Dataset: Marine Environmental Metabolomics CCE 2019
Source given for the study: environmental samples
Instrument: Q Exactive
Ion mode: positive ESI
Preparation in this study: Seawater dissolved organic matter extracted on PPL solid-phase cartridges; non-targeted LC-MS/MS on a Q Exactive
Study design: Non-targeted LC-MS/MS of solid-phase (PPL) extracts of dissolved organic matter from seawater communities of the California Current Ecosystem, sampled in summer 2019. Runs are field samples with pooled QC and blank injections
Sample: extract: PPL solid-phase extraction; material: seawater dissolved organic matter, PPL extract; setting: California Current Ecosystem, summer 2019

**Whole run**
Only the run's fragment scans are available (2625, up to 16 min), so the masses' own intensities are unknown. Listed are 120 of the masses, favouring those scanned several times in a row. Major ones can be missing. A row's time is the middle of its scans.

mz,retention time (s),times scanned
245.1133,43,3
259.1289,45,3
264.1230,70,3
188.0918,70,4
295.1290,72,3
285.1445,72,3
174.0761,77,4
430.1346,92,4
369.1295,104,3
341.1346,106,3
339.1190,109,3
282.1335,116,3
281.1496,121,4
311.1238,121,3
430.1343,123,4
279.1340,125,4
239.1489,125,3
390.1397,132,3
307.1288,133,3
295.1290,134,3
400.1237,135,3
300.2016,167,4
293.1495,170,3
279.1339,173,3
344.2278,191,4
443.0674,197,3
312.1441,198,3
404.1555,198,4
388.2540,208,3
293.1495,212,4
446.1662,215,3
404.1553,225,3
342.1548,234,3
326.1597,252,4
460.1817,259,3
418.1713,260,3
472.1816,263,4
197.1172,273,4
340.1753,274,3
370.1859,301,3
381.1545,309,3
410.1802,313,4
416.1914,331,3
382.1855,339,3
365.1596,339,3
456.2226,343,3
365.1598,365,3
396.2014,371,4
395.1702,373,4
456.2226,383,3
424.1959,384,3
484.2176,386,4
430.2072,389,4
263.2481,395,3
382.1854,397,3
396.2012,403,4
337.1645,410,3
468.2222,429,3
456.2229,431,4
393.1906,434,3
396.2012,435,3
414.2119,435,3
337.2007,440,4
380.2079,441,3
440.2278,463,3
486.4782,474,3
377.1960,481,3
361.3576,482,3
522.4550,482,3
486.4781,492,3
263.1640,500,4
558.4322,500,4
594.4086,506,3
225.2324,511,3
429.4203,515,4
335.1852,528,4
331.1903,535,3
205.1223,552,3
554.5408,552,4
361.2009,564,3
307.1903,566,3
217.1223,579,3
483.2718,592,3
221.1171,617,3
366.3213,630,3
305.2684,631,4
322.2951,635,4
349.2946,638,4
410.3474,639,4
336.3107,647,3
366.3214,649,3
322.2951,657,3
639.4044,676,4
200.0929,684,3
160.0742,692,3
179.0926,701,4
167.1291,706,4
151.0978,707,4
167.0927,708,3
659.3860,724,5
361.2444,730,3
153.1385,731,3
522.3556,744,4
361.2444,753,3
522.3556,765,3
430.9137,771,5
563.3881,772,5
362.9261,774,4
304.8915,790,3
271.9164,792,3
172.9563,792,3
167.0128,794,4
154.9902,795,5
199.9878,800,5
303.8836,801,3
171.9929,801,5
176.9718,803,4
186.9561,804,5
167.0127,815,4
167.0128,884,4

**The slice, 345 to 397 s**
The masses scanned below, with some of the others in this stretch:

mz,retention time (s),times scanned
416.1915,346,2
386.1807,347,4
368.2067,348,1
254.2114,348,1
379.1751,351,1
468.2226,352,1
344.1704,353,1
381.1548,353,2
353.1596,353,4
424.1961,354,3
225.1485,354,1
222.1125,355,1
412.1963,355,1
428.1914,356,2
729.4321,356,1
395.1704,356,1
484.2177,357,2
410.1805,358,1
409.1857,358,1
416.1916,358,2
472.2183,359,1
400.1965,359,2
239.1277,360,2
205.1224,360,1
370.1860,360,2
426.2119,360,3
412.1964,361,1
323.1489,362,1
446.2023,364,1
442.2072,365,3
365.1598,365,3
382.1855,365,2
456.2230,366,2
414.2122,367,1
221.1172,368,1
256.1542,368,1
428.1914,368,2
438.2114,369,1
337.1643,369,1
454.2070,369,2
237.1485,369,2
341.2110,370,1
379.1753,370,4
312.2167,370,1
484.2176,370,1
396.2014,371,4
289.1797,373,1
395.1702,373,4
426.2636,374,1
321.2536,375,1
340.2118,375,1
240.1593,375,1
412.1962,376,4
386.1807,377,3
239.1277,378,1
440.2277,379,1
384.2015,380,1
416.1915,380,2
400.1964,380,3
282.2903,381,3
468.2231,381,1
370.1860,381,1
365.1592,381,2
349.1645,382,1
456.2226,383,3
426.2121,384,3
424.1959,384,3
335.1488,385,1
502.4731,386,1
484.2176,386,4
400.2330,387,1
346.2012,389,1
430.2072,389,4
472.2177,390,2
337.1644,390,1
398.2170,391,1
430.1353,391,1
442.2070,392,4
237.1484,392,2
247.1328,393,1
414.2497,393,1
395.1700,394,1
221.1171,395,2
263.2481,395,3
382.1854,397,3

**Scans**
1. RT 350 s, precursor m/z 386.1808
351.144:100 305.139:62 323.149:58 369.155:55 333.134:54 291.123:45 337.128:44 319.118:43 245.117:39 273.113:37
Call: Ion C18H28NO8+, likely [M+NH4]+ of C18H24O8; structure open.
Peaks:
- 245.117 C15H17O3+
- 273.113 C16H17O4+
- 291.123 C16H19O5+
- 305.139 C17H21O5+
- 319.118 C17H19O6+
- 333.134 C18H21O6+ (2 H2O + NH3 lost)
- 351.144 C18H23O7+ (H2O + NH3 lost)
- 369.155 C18H25O8+ (NH3 lost)

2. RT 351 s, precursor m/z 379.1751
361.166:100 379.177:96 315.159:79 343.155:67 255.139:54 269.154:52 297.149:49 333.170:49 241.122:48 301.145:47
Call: Ion formula C20H27O7+; adduct and structure open.
Peaks:
- 241.122 C16H17O2+ (C4H10O5 lost)
- 255.139 C17H19O2+ (C3H8O5 lost)
- 269.154 C18H21O2+ (C2H6O5 lost)
- 297.149 C19H21O3+
- 301.145 C18H21O4+ (C2H6O3 lost)
- 315.159 C19H23O4+ (CH2O2 + H2O lost)
- 333.170 C19H25O5+ (CH2O2 lost)
- 343.155 C20H23O5+ (2 H2O lost)
- 361.166 C20H25O6+ (H2O lost)
- 379.177 C20H27O7+ (precursor)

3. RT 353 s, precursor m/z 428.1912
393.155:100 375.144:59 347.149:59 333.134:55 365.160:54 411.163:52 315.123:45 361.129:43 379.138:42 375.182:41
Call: Ion C20H30NO9+, likely [M+NH4]+ of C20H26O9; structure open.
Peaks:
- 315.123 C18H19O5+
- 333.134 C18H21O6+
- 347.149 C19H23O6+
- 361.129 C19H21O7+
- 365.160 C19H25O7+ (CH5NO2 lost)
- 393.155 C20H25O8+ (H2O + NH3 lost)

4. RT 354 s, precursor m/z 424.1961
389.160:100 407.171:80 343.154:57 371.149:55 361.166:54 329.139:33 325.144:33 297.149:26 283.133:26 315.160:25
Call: Ion C21H30NO8+, likely [M+NH4]+ of C21H26O8; structure open.
Peaks:
- 283.133 C18H19O3+
- 297.149 C19H21O3+
- 315.160 C19H23O4+ (C2H7NO4 lost)
- 325.144 C20H21O4+
- 329.139 C19H21O5+
- 343.154 C20H23O5+
- 361.166 C20H25O6+ (CH5NO2 lost)
- 371.149 C21H23O6+ (2 H2O + NH3 lost)
- 389.160 C21H25O7+ (H2O + NH3 lost)
- 407.171 C21H27O8+ (NH3 lost)

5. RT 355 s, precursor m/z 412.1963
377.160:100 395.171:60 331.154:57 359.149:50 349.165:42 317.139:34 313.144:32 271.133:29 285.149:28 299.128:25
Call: Ion C20H30NO8+, likely [M+NH4]+ of C20H26O8; structure open.
Peaks:
- 271.133 C17H19O3+
- 285.149 C18H21O3+
- 299.128 C18H19O4+
- 313.144 C19H21O4+
- 317.139 C18H21O5+
- 331.154 C19H23O5+
- 349.165 C19H25O6+ (CH5NO2 lost)
- 377.160 C20H25O7+ (H2O + NH3 lost)
- 395.171 C20H27O8+ (NH3 lost)

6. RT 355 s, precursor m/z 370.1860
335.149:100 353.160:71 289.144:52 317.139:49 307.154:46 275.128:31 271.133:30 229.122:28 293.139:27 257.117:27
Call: Ion C18H28NO7+, likely [M+NH4]+ of C18H24O7; structure open.
Peaks:
- 229.122 C15H17O2+
- 257.117 C16H17O3+
- 271.133 C17H19O3+
- 275.128 C16H19O4+
- 289.144 C17H21O4+
- 293.139 C16H21O5+ (C2H7NO2 lost)
- 307.154 C17H23O5+ (CH5NO2 lost)
- 317.139 C18H21O5+ (2 H2O + NH3 lost)
- 335.149 C18H23O6+ (H2O + NH3 lost)
- 353.160 C18H25O7+ (NH3 lost)

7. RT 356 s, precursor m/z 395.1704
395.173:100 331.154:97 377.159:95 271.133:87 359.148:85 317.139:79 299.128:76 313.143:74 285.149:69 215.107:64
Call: Ion C20H27O8+, likely [M+H]+ of C20H26O8; structure open. Likely class: Prenol lipids.
Peaks:
- 215.107 C14H15O2+ (C6H12O6 lost)
- 271.133 C17H19O3+ (C3H8O5 lost)
- 285.149 C18H21O3+ (C2H6O5 lost)
- 299.128 C18H19O4+
- 317.139 C18H21O5+ (C2H6O3 lost)
- 331.154 C19H23O5+ (CH2O2 + H2O lost)
- 395.173 C20H27O8+ (precursor)

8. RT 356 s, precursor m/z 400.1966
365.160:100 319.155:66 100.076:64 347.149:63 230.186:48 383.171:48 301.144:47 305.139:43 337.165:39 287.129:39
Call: Ion formula probably C19H30NO8+.
Peaks:
- 287.129 C17H19O4+
- 301.144 C18H21O4+
- 305.139 C17H21O5+
- 319.155 C18H23O5+
- 337.165 C18H25O6+ (CH5NO2 lost)
- 347.149 C19H23O6+ (2 H2O + NH3 lost)
- 365.160 C19H25O7+ (H2O + NH3 lost)
- 383.171 C19H27O8+ (NH3 lost)

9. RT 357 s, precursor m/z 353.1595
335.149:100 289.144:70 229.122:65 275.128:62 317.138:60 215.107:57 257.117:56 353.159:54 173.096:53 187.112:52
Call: Ion C18H25O7+, likely [M+H]+ of C18H24O7; structure open.
Peaks:
- 173.096 C12H13O+ (C6H12O6 lost)
- 187.112 C13H15O+ (C5H10O6 lost)
- 215.107 C14H15O2+ (C4H10O5 lost)
- 229.122 C15H17O2+ (C3H8O5 lost)
- 257.117 C16H17O3+
- 275.128 C16H19O4+ (C2H6O3 lost)
- 289.144 C17H21O4+ (CH2O2 + H2O lost)
- 317.138 C18H21O5+ (2 H2O lost)
- 335.149 C18H23O6+ (H2O lost)
- 353.159 C18H25O7+ (precursor)

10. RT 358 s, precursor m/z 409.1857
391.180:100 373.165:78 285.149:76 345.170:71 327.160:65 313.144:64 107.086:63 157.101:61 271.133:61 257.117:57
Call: Ion formula probably C21H29O8+.
Peaks:
- 107.086 C8H11+
- 157.101 C12H13+
- 257.117 C16H17O3+ (C5H12O5 lost)
- 271.133 C17H19O3+ (C4H10O5 lost)
- 285.149 C18H21O3+ (C3H8O5 lost)
- 313.144 C19H21O4+
- 327.160 C20H23O4+
- 345.170 C20H25O5+ (CH2O2 + H2O lost)
- 373.165 C21H25O6+ (2 H2O lost)

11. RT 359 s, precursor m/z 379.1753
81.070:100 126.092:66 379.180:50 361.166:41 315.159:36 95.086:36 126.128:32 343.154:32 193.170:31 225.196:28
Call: Ion C20H27O7+, likely [M+H]+ of C20H26O7; structure open.
Peaks:
- 81.070 C6H9+
- 95.086 C7H11+
- 315.159 C19H23O4+ (CH2O2 + H2O lost)
- 343.154 C20H23O5+ (2 H2O lost)
- 361.166 C20H25O6+ (H2O lost)
- 379.180 C20H27O7+ (precursor)

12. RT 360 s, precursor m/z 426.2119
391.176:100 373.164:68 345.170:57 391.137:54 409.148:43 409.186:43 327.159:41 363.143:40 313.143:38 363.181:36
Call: Ion C21H32NO8+, likely [M+NH4]+ of C21H28O8; structure open.
Peaks:
- 313.143 C19H21O4+
- 327.159 C20H23O4+
- 345.170 C20H25O5+
- 363.181 C20H27O6+ (CH5NO2 lost)
- 391.176 C21H27O7+ (H2O + NH3 lost)
- 409.186 C21H29O8+ (NH3 lost)

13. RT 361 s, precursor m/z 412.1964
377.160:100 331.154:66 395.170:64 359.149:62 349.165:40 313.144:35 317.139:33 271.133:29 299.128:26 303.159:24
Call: Ion C20H30NO8+, likely [M+NH4]+ of C20H26O8; structure open.
Peaks:
- 271.133 C17H19O3+
- 299.128 C18H19O4+
- 303.159 C18H23O4+ (C2H7NO4 lost)
- 313.144 C19H21O4+
- 317.139 C18H21O5+
- 349.165 C19H25O6+ (CH5NO2 lost)
- 377.160 C20H25O7+ (H2O + NH3 lost)
- 395.170 C20H27O8+ (NH3 lost)

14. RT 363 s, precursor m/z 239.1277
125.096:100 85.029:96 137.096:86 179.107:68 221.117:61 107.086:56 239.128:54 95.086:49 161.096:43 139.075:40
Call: Ion C13H19O4+, likely [M+H]+ of C13H18O4; structure open.
Peaks:
- 85.029 C4H5O2+ (C9H14O2 lost)
- 95.086 C7H11+ (C6H8O4 lost)
- 107.086 C8H11+ (C5H8O4 lost)
- 125.096 C8H13O+ (C5H6O3 lost)
- 137.096 C9H13O+ (C4H6O3 lost)
- 139.075 C8H11O2+ (C5H8O2 lost)
- 161.096 C11H13O+ (C2H6O3 lost)
- 179.107 C11H15O2+ (C2H4O2 lost)
- 221.117 C13H17O3+ (H2O lost)
- 239.128 C13H19O4+ (precursor)

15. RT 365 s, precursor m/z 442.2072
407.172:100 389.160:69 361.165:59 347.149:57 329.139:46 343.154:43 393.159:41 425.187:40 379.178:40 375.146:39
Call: Ion C21H32NO9+, likely [M+NH4]+ of C21H28O9; structure open.
Peaks:
- 329.139 C19H21O5+
- 343.154 C20H23O5+
- 347.149 C19H23O6+
- 361.165 C20H25O6+
- 375.146 C20H23O7+
- 389.160 C21H25O7+ (2 H2O + NH3 lost)
- 407.172 C21H27O8+ (H2O + NH3 lost)

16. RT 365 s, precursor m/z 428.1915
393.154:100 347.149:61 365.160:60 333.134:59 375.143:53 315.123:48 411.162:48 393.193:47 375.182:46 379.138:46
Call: Ion C20H30NO9+, likely [M+NH4]+ of C20H26O9; structure open.
Peaks:
- 315.123 C18H19O5+
- 333.134 C18H21O6+
- 347.149 C19H23O6+
- 365.160 C19H25O7+ (CH5NO2 lost)
- 393.154 C20H25O8+ (H2O + NH3 lost)

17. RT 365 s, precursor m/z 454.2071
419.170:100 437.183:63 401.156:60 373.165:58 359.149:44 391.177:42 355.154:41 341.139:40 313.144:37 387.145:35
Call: Ion C22H32NO9+, likely [M+NH4]+ of C22H28O9; structure open. Likely class: Prenol lipids.
Peaks:
- 313.144 C19H21O4+
- 341.139 C20H21O5+
- 355.154 C21H23O5+
- 359.149 C20H23O6+
- 373.165 C21H25O6+
- 387.145 C21H23O7+
- 391.177 C21H27O7+ (CH5NO2 lost)
- 419.170 C22H27O8+ (H2O + NH3 lost)

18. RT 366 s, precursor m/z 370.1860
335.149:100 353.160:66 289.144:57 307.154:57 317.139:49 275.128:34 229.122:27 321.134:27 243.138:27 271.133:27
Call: Ion C18H28NO7+, likely [M+NH4]+ of C18H24O7; structure open.
Peaks:
- 229.122 C15H17O2+
- 243.138 C16H19O2+
- 271.133 C17H19O3+
- 275.128 C16H19O4+
- 289.144 C17H21O4+
- 307.154 C17H23O5+ (CH5NO2 lost)
- 317.139 C18H21O5+ (2 H2O + NH3 lost)
- 321.134 C17H21O6+
- 335.149 C18H23O6+ (H2O + NH3 lost)
- 353.160 C18H25O7+ (NH3 lost)

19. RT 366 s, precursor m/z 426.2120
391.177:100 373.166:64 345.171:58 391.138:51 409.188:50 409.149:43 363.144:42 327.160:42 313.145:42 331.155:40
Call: Ion C21H32NO8+, likely [M+NH4]+ of C21H28O8; structure open.
Peaks:
- 313.145 C19H21O4+
- 327.160 C20H23O4+
- 331.155 C19H23O5+
- 345.171 C20H25O5+
- 363.144 C19H23O7+
- 373.166 C21H25O6+ (2 H2O + NH3 lost)
- 391.177 C21H27O7+ (H2O + NH3 lost)

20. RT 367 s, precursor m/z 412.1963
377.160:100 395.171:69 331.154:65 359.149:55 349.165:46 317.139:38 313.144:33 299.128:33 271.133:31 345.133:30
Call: Ion C20H30NO8+, likely [M+NH4]+ of C20H26O8; structure open.
Peaks:
- 271.133 C17H19O3+
- 299.128 C18H19O4+
- 313.144 C19H21O4+
- 317.139 C18H21O5+
- 331.154 C19H23O5+
- 345.133 C19H21O6+
- 349.165 C19H25O6+ (CH5NO2 lost)
- 359.149 C20H23O6+ (2 H2O + NH3 lost)
- 377.160 C20H25O7+ (H2O + NH3 lost)
- 395.171 C20H27O8+ (NH3 lost)

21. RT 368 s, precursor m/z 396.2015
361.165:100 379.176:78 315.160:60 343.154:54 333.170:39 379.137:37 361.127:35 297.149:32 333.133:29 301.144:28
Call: Ion formula C20H30NO7+; adduct and structure open.
Peaks:
- 297.149 C19H21O3+
- 301.144 C18H21O4+
- 315.160 C19H23O4+
- 333.133 C18H21O6+
- 333.170 C19H25O5+ (CH5NO2 lost)
- 343.154 C20H23O5+ (2 H2O + NH3 lost)
- 361.165 C20H25O6+ (H2O + NH3 lost)
- 379.176 C20H27O7+ (NH3 lost)

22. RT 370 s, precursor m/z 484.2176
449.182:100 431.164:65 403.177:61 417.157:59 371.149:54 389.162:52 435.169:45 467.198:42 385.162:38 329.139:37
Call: Ion C23H34NO10+, likely [M+NH4]+ of C23H30O10; structure open.
Peaks:
- 371.149 C21H23O6+
- 403.177 C22H27O7+
- 417.157 C22H25O8+
- 449.182 C23H29O9+ (H2O + NH3 lost)

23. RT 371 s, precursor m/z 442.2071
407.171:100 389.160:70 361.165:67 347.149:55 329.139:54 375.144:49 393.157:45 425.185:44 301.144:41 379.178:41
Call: Ion C21H32NO9+, likely [M+NH4]+ of C21H28O9; structure open.
Peaks:
- 301.144 C18H21O4+
- 329.139 C19H21O5+
- 347.149 C19H23O6+
- 361.165 C20H25O6+
- 375.144 C20H23O7+
- 389.160 C21H25O7+ (2 H2O + NH3 lost)
- 407.171 C21H27O8+ (H2O + NH3 lost)

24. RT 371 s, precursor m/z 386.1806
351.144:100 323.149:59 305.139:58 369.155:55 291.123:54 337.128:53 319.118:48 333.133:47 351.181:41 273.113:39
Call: Ion C18H28NO8+, likely [M+NH4]+ of C18H24O8; structure open.
Peaks:
- 273.113 C16H17O4+
- 291.123 C16H19O5+
- 305.139 C17H21O5+
- 319.118 C17H19O6+
- 333.133 C18H21O6+ (2 H2O + NH3 lost)
- 337.128 C17H21O7+
- 351.144 C18H23O7+ (H2O + NH3 lost)
- 369.155 C18H25O8+ (NH3 lost)

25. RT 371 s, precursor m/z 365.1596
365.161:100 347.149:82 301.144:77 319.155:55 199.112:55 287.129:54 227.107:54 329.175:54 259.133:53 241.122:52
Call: Ion formula C19H25O7+; adduct and structure open.
Peaks:
- 199.112 C14H15O+ (C5H10O6 lost)
- 227.107 C15H15O2+ (C4H10O5 lost)
- 287.129 C17H19O4+ (C2H6O3 lost)
- 301.144 C18H21O4+ (CH2O2 + H2O lost)
- 319.155 C18H23O5+ (CH2O2 lost)
- 347.149 C19H23O6+ (H2O lost)
- 365.161 C19H25O7+ (precursor)

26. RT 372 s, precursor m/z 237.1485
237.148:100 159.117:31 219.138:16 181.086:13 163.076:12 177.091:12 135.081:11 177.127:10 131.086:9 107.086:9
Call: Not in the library, but it fragments like Damsin (C=C1C(=O)OC2C1CCC(C)C1CCC(=O)C12C) offset by -12.0000 = -C. So [M+H]+ of C14H20O3. The formula is firmer than the structure.
Peaks:
- 107.086 C8H11+ (C6H10O3 lost)
- 131.086 C10H11+ (C4H10O3 lost)
- 135.081 C9H11O+ (C5H10O2 lost)
- 159.117 C12H15+ (C2H6O3 lost)
- 163.076 C10H11O2+ (C4H10O lost)
- 177.091 C11H13O2+ (C3H8O lost)
- 177.127 C12H17O+ (C2H4O2 lost)
- 219.138 C14H19O2+ (H2O lost)
- 237.148 C14H21O3+ (precursor)

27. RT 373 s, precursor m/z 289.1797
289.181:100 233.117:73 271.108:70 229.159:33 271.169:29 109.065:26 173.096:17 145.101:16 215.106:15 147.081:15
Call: Ion formula probably C18H25O3+.
Peaks:
- 109.065 C7H9O+ (C11H16O2 lost)
- 145.101 C11H13+ (C7H12O3 lost)
- 147.081 C10H11O+ (C8H14O2 lost)
- 173.096 C12H13O+ (C6H12O2 lost)
- 215.106 C14H15O2+ (C4H10O lost)
- 229.159 C16H21O+ (C2H4O2 lost)
- 233.117 C14H17O3+ (C4H8 lost)
- 289.181 C18H25O3+ (precursor)

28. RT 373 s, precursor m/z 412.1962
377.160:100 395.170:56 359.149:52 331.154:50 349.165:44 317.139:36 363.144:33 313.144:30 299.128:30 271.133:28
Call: Ion C20H30NO8+, likely [M+NH4]+ of C20H26O8; structure open.
Peaks:
- 271.133 C17H19O3+
- 299.128 C18H19O4+
- 313.144 C19H21O4+
- 317.139 C18H21O5+
- 349.165 C19H25O6+ (CH5NO2 lost)
- 363.144 C19H23O7+
- 377.160 C20H25O7+ (H2O + NH3 lost)
- 395.170 C20H27O8+ (NH3 lost)

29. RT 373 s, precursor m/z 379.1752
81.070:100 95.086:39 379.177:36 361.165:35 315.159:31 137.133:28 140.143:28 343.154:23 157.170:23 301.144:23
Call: Formula only (level 4): ion C20H27O7+; adduct uncertain.
Peaks:
- 81.070 C6H9+
- 95.086 C7H11+
- 137.133 C10H17+
- 301.144 C18H21O4+ (C2H6O3 lost)
- 315.159 C19H23O4+ (CH2O2 + H2O lost)
- 343.154 C20H23O5+ (2 H2O lost)
- 361.165 C20H25O6+ (H2O lost)
- 379.177 C20H27O7+ (precursor)

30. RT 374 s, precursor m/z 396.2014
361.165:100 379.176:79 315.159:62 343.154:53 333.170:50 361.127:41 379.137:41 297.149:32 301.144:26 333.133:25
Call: Ion C20H30NO7+, likely [M+NH4]+ of C20H26O7; structure open.
Peaks:
- 297.149 C19H21O3+
- 301.144 C18H21O4+
- 315.159 C19H23O4+
- 333.170 C19H25O5+ (CH5NO2 lost)
- 343.154 C20H23O5+ (2 H2O + NH3 lost)
- 361.165 C20H25O6+ (H2O + NH3 lost)
- 379.176 C20H27O7+ (NH3 lost)

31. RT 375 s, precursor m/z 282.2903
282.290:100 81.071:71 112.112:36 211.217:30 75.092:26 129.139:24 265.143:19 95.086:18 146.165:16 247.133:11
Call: Ion C17H36N3+, likely [M+H]+ of C17H35N3; structure open.
Peaks:
- 75.092 C3H11N2+
- 81.071 C6H9+
- 95.086 C7H11+ (C10H25N3 lost)
- 112.112 C7H14N+ (C10H22N2 lost)
- 129.139 C7H17N2+ (C10H19N lost)
- 146.165 C7H20N3+ (C10H16 lost)
- 211.217 C13H27N2+ (C4H9N lost)
- 282.290 C17H36N3+ (precursor)
Candidates for C17H35N3 [M+H]+, with the chance of each:
- CC(C)=CCCC(C)=CCNCCCNCCCCN (in silico): 0.08
- CC(C)=CCCC(C)=CCNCCCCNCCCN (in silico): 0.06
- none of these: 0.86

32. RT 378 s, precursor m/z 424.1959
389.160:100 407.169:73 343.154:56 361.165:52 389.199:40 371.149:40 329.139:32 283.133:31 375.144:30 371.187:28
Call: Ion formula C21H30NO8+; adduct and structure open.
Peaks:
- 283.133 C18H19O3+
- 329.139 C19H21O5+
- 343.154 C20H23O5+
- 361.165 C20H25O6+ (CH5NO2 lost)
- 375.144 C20H23O7+
- 389.160 C21H25O7+ (H2O + NH3 lost)

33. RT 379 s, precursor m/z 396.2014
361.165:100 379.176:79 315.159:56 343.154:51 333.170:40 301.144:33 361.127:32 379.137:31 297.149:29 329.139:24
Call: Ion C20H30NO7+, likely [M+NH4]+ of C20H26O7; structure open.
Peaks:
- 297.149 C19H21O3+
- 301.144 C18H21O4+
- 315.159 C19H23O4+
- 329.139 C19H21O5+
- 333.170 C19H25O5+ (CH5NO2 lost)
- 343.154 C20H23O5+ (2 H2O + NH3 lost)
- 361.165 C20H25O6+ (H2O + NH3 lost)
- 379.176 C20H27O7+ (NH3 lost)

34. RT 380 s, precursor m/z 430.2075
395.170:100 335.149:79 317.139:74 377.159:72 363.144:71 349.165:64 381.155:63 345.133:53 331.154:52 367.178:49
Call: Ion C20H32NO9+, likely [M+NH4]+ of C20H28O9; structure open.
Peaks:
- 317.139 C18H21O5+
- 345.133 C19H21O6+
- 349.165 C19H25O6+
- 363.144 C19H23O7+
- 381.155 C19H25O8+
- 395.170 C20H27O8+ (H2O + NH3 lost)

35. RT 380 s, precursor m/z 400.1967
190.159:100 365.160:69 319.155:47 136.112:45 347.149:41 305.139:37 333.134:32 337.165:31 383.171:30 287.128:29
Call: Ion formula C19H30NO8+; adduct and structure open.
Peaks:
- 190.159 C13H20N+
- 287.128 C17H19O4+
- 305.139 C17H21O5+
- 319.155 C18H23O5+
- 333.134 C18H21O6+
- 337.165 C18H25O6+ (CH5NO2 lost)
- 347.149 C19H23O6+ (2 H2O + NH3 lost)
- 365.160 C19H25O7+ (H2O + NH3 lost)
- 383.171 C19H27O8+ (NH3 lost)

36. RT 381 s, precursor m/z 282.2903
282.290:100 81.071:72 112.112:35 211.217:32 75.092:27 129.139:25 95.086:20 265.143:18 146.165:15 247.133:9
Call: Ion C17H36N3+, likely [M+H]+ of C17H35N3; structure open.
Peaks:
- 75.092 C3H11N2+
- 81.071 C6H9+
- 95.086 C7H11+ (C10H25N3 lost)
- 112.112 C7H14N+ (C10H22N2 lost)
- 129.139 C7H17N2+ (C10H19N lost)
- 146.165 C7H20N3+ (C10H16 lost)
- 211.217 C13H27N2+ (C4H9N lost)
- 282.290 C17H36N3+ (precursor)
Candidates for C17H35N3 [M+H]+, with the chance of each:
- CC(C)=CCCC(C)=CCNCCCNCCCCN (in silico): 0.08
- CC(C)=CCCC(C)=CCNCCCCNCCCN (in silico): 0.06
- none of these: 0.86

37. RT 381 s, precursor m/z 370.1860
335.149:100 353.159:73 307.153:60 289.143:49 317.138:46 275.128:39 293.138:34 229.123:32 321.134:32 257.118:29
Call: Ion C18H28NO7+, likely [M+NH4]+ of C18H24O7; structure open.
Peaks:
- 229.123 C15H17O2+
- 257.118 C16H17O3+
- 275.128 C16H19O4+
- 289.143 C17H21O4+
- 293.138 C16H21O5+ (C2H7NO2 lost)
- 317.138 C18H21O5+ (2 H2O + NH3 lost)
- 321.134 C17H21O6+
- 335.149 C18H23O6+ (H2O + NH3 lost)

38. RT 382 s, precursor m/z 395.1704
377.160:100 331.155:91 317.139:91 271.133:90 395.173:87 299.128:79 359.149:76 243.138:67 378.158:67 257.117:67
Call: Ion C20H27O8+, likely [M+H]+ of C20H26O8; structure open.
Peaks:
- 243.138 C16H19O2+ (C4H8O6 lost)
- 271.133 C17H19O3+ (C3H8O5 lost)
- 299.128 C18H19O4+
- 317.139 C18H21O5+ (C2H6O3 lost)
- 331.155 C19H23O5+ (CH2O2 + H2O lost)
- 377.160 C20H25O7+ (H2O lost)
- 395.173 C20H27O8+ (precursor)

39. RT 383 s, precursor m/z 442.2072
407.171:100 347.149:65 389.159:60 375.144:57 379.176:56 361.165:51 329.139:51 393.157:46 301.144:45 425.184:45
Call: Ion C21H32NO9+, likely [M+NH4]+ of C21H28O9; structure open.
Peaks:
- 301.144 C18H21O4+
- 329.139 C19H21O5+
- 347.149 C19H23O6+
- 361.165 C20H25O6+
- 375.144 C20H23O7+
- 379.176 C20H27O7+ (CH5NO2 lost)
- 393.157 C20H25O8+
- 407.171 C21H27O8+ (H2O + NH3 lost)

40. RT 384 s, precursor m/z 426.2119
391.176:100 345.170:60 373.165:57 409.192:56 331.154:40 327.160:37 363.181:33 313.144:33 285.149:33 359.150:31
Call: Ion C21H32NO8+, likely [M+NH4]+ of C21H28O8; structure open.
Peaks:
- 285.149 C18H21O3+
- 313.144 C19H21O4+
- 327.160 C20H23O4+
- 331.154 C19H23O5+
- 345.170 C20H25O5+
- 359.150 C20H23O6+
- 363.181 C20H27O6+ (CH5NO2 lost)
- 373.165 C21H25O6+ (2 H2O + NH3 lost)
- 391.176 C21H27O7+ (H2O + NH3 lost)

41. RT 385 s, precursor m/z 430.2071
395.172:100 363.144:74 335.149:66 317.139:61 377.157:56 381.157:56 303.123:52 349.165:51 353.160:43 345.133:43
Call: Ion formula C20H32NO9+; adduct and structure open.
Peaks:
- 303.123 C17H19O5+
- 317.139 C18H21O5+
- 335.149 C18H23O6+
- 345.133 C19H21O6+
- 349.165 C19H25O6+
- 353.160 C18H25O7+ (C2H7NO2 lost)
- 363.144 C19H23O7+
- 395.172 C20H27O8+ (H2O + NH3 lost)

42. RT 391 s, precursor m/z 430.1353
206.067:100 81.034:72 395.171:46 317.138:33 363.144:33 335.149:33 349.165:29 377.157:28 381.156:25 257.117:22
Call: Fragments with one fitting formula: 81.034 C5H5O+. No formula scored well. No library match.

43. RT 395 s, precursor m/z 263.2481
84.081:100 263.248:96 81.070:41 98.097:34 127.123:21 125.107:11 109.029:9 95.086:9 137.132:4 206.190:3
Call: Ion formula C17H31N2+; adduct and structure open.
Peaks:
- 81.070 C6H9+ (C11H22N2 lost)
- 84.081 C5H10N+ (C12H21N lost)
- 95.086 C7H11+ (C10H20N2 lost)
- 98.097 C6H12N+ (C11H19N lost)
- 125.107 C7H13N2+ (C10H18 lost)
- 127.123 C7H15N2+ (C10H16 lost)
- 137.132 C10H17+ (C7H14N2 lost)
- 263.248 C17H31N2+ (precursor)

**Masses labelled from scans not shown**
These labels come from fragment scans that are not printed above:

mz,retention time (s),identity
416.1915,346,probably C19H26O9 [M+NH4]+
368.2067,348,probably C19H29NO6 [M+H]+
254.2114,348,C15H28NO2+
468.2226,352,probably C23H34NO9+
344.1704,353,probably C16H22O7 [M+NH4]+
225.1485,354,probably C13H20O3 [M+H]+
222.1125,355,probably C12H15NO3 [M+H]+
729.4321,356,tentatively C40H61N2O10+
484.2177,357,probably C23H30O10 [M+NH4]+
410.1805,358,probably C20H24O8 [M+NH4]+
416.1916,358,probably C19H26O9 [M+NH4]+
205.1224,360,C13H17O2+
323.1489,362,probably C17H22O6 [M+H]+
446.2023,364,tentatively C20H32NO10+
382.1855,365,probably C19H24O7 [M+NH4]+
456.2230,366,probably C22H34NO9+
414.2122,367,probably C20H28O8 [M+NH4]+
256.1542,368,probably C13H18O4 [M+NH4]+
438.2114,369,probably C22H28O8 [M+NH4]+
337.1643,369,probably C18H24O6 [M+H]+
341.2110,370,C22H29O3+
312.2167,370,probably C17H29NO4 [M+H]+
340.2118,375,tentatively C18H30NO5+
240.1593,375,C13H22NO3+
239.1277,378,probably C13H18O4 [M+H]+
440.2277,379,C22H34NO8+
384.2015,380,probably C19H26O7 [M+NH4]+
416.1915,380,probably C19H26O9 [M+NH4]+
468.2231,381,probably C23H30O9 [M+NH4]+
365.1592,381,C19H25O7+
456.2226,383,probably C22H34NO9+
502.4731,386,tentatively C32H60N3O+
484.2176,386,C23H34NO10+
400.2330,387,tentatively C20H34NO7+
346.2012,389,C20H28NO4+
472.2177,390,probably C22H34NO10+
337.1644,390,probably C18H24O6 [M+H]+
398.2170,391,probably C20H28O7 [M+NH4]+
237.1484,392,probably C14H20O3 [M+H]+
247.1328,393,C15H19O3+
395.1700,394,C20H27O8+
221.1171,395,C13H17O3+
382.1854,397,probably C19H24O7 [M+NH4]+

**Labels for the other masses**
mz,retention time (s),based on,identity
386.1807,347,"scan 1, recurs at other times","probably C18H24O8 [M+NH4]+ (perhaps background, or a peak's tail)"
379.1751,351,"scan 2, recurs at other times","C20H27O7+ (perhaps background, or a peak's tail)"
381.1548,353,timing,probably [M+H-H2O]+ of the molecule that gives 416.1916 (C19H26O9)
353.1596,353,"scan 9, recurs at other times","probably C18H24O7 [M+H]+ (perhaps background, or a peak's tail)"
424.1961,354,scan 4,probably C21H26O8 [M+NH4]+
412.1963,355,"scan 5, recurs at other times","probably C20H26O8 [M+NH4]+ (perhaps background, or a peak's tail)"
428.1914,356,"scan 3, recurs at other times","probably C20H26O9 [M+NH4]+ (perhaps background, or a peak's tail)"
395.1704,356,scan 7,probably C20H26O8 [M+H]+
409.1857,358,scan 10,tentatively C21H29O8+
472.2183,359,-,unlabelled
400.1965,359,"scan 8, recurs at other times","tentatively C19H30NO8+ (perhaps background, or a peak's tail)"
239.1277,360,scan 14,probably C13H18O4 [M+H]+
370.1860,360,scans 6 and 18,probably C18H24O7 [M+NH4]+
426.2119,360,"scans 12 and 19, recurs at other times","probably C21H28O8 [M+NH4]+ (perhaps background, or a peak's tail)"
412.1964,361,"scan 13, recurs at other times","probably C20H26O8 [M+NH4]+ (perhaps background, or a peak's tail)"
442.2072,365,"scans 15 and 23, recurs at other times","probably C21H28O9 [M+NH4]+ (perhaps background, or a peak's tail)"
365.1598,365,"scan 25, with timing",probably [M+H]+ of the molecule that gives 382.1855 (C19H24O7)
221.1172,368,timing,probably [M+H-H2O]+ of the molecule that gives 256.1542 (C13H18O4)
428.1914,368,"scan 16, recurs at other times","probably C20H26O9 [M+NH4]+ (perhaps background, or a peak's tail)"
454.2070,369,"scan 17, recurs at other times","probably C22H28O9 [M+NH4]+ (perhaps background, or a peak's tail)"
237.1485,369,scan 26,probably C14H20O3 [M+H]+
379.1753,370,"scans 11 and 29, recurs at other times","probably C20H26O7 [M+H]+ (perhaps background, or a peak's tail)"
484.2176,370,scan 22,probably C23H30O10 [M+NH4]+
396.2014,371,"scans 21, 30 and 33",probably C20H26O7 [M+NH4]+
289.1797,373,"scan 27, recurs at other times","tentatively C18H25O3+ (perhaps background, or a peak's tail)"
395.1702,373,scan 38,probably C20H26O8 [M+H]+
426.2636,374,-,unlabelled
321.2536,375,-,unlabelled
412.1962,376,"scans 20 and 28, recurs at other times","probably C20H26O8 [M+NH4]+ (perhaps background, or a peak's tail)"
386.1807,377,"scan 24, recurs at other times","probably C18H24O8 [M+NH4]+ (perhaps background, or a peak's tail)"
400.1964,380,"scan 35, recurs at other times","C19H30NO8+ (perhaps background, or a peak's tail)"
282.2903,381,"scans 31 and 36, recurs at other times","probably C17H35N3 [M+H]+ (perhaps background, or a peak's tail)"
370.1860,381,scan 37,probably C18H24O7 [M+NH4]+
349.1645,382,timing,probably [M+H-H2O]+ of the molecule that gives 384.2015 (C19H26O7)
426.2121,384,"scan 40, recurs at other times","probably C21H28O8 [M+NH4]+ (perhaps background, or a peak's tail)"
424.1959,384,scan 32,C21H30NO8+
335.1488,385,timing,probably [M+H-H2O]+ of the molecule that gives 370.1860 (C18H24O7)
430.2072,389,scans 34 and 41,probably C20H28O9 [M+NH4]+
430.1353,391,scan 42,unlabelled
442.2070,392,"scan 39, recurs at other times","probably C21H28O9 [M+NH4]+ (perhaps background, or a peak's tail)"
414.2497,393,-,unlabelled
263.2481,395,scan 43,C17H31N2+

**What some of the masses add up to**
- At 358 s, 2 masses probably come from one molecule, C19H26O9: 416.1916 [M+NH4]+ and 381.1548 [M+H-H2O]+.
- At 365 s, 2 masses probably come from one molecule, C19H24O7: 382.1855 [M+NH4]+ and 365.1598 [M+H]+.
- At 368 s, 2 masses probably come from one molecule, C13H18O4: 256.1542 [M+NH4]+ and 221.1172 [M+H-H2O]+.
- At 380 s, 2 masses probably come from one molecule, C19H26O7: 384.2015 [M+NH4]+ and 349.1645 [M+H-H2O]+.
- At 381 s, 2 masses probably come from one molecule, C18H24O7: 370.1860 [M+NH4]+ and 335.1488 [M+H-H2O]+.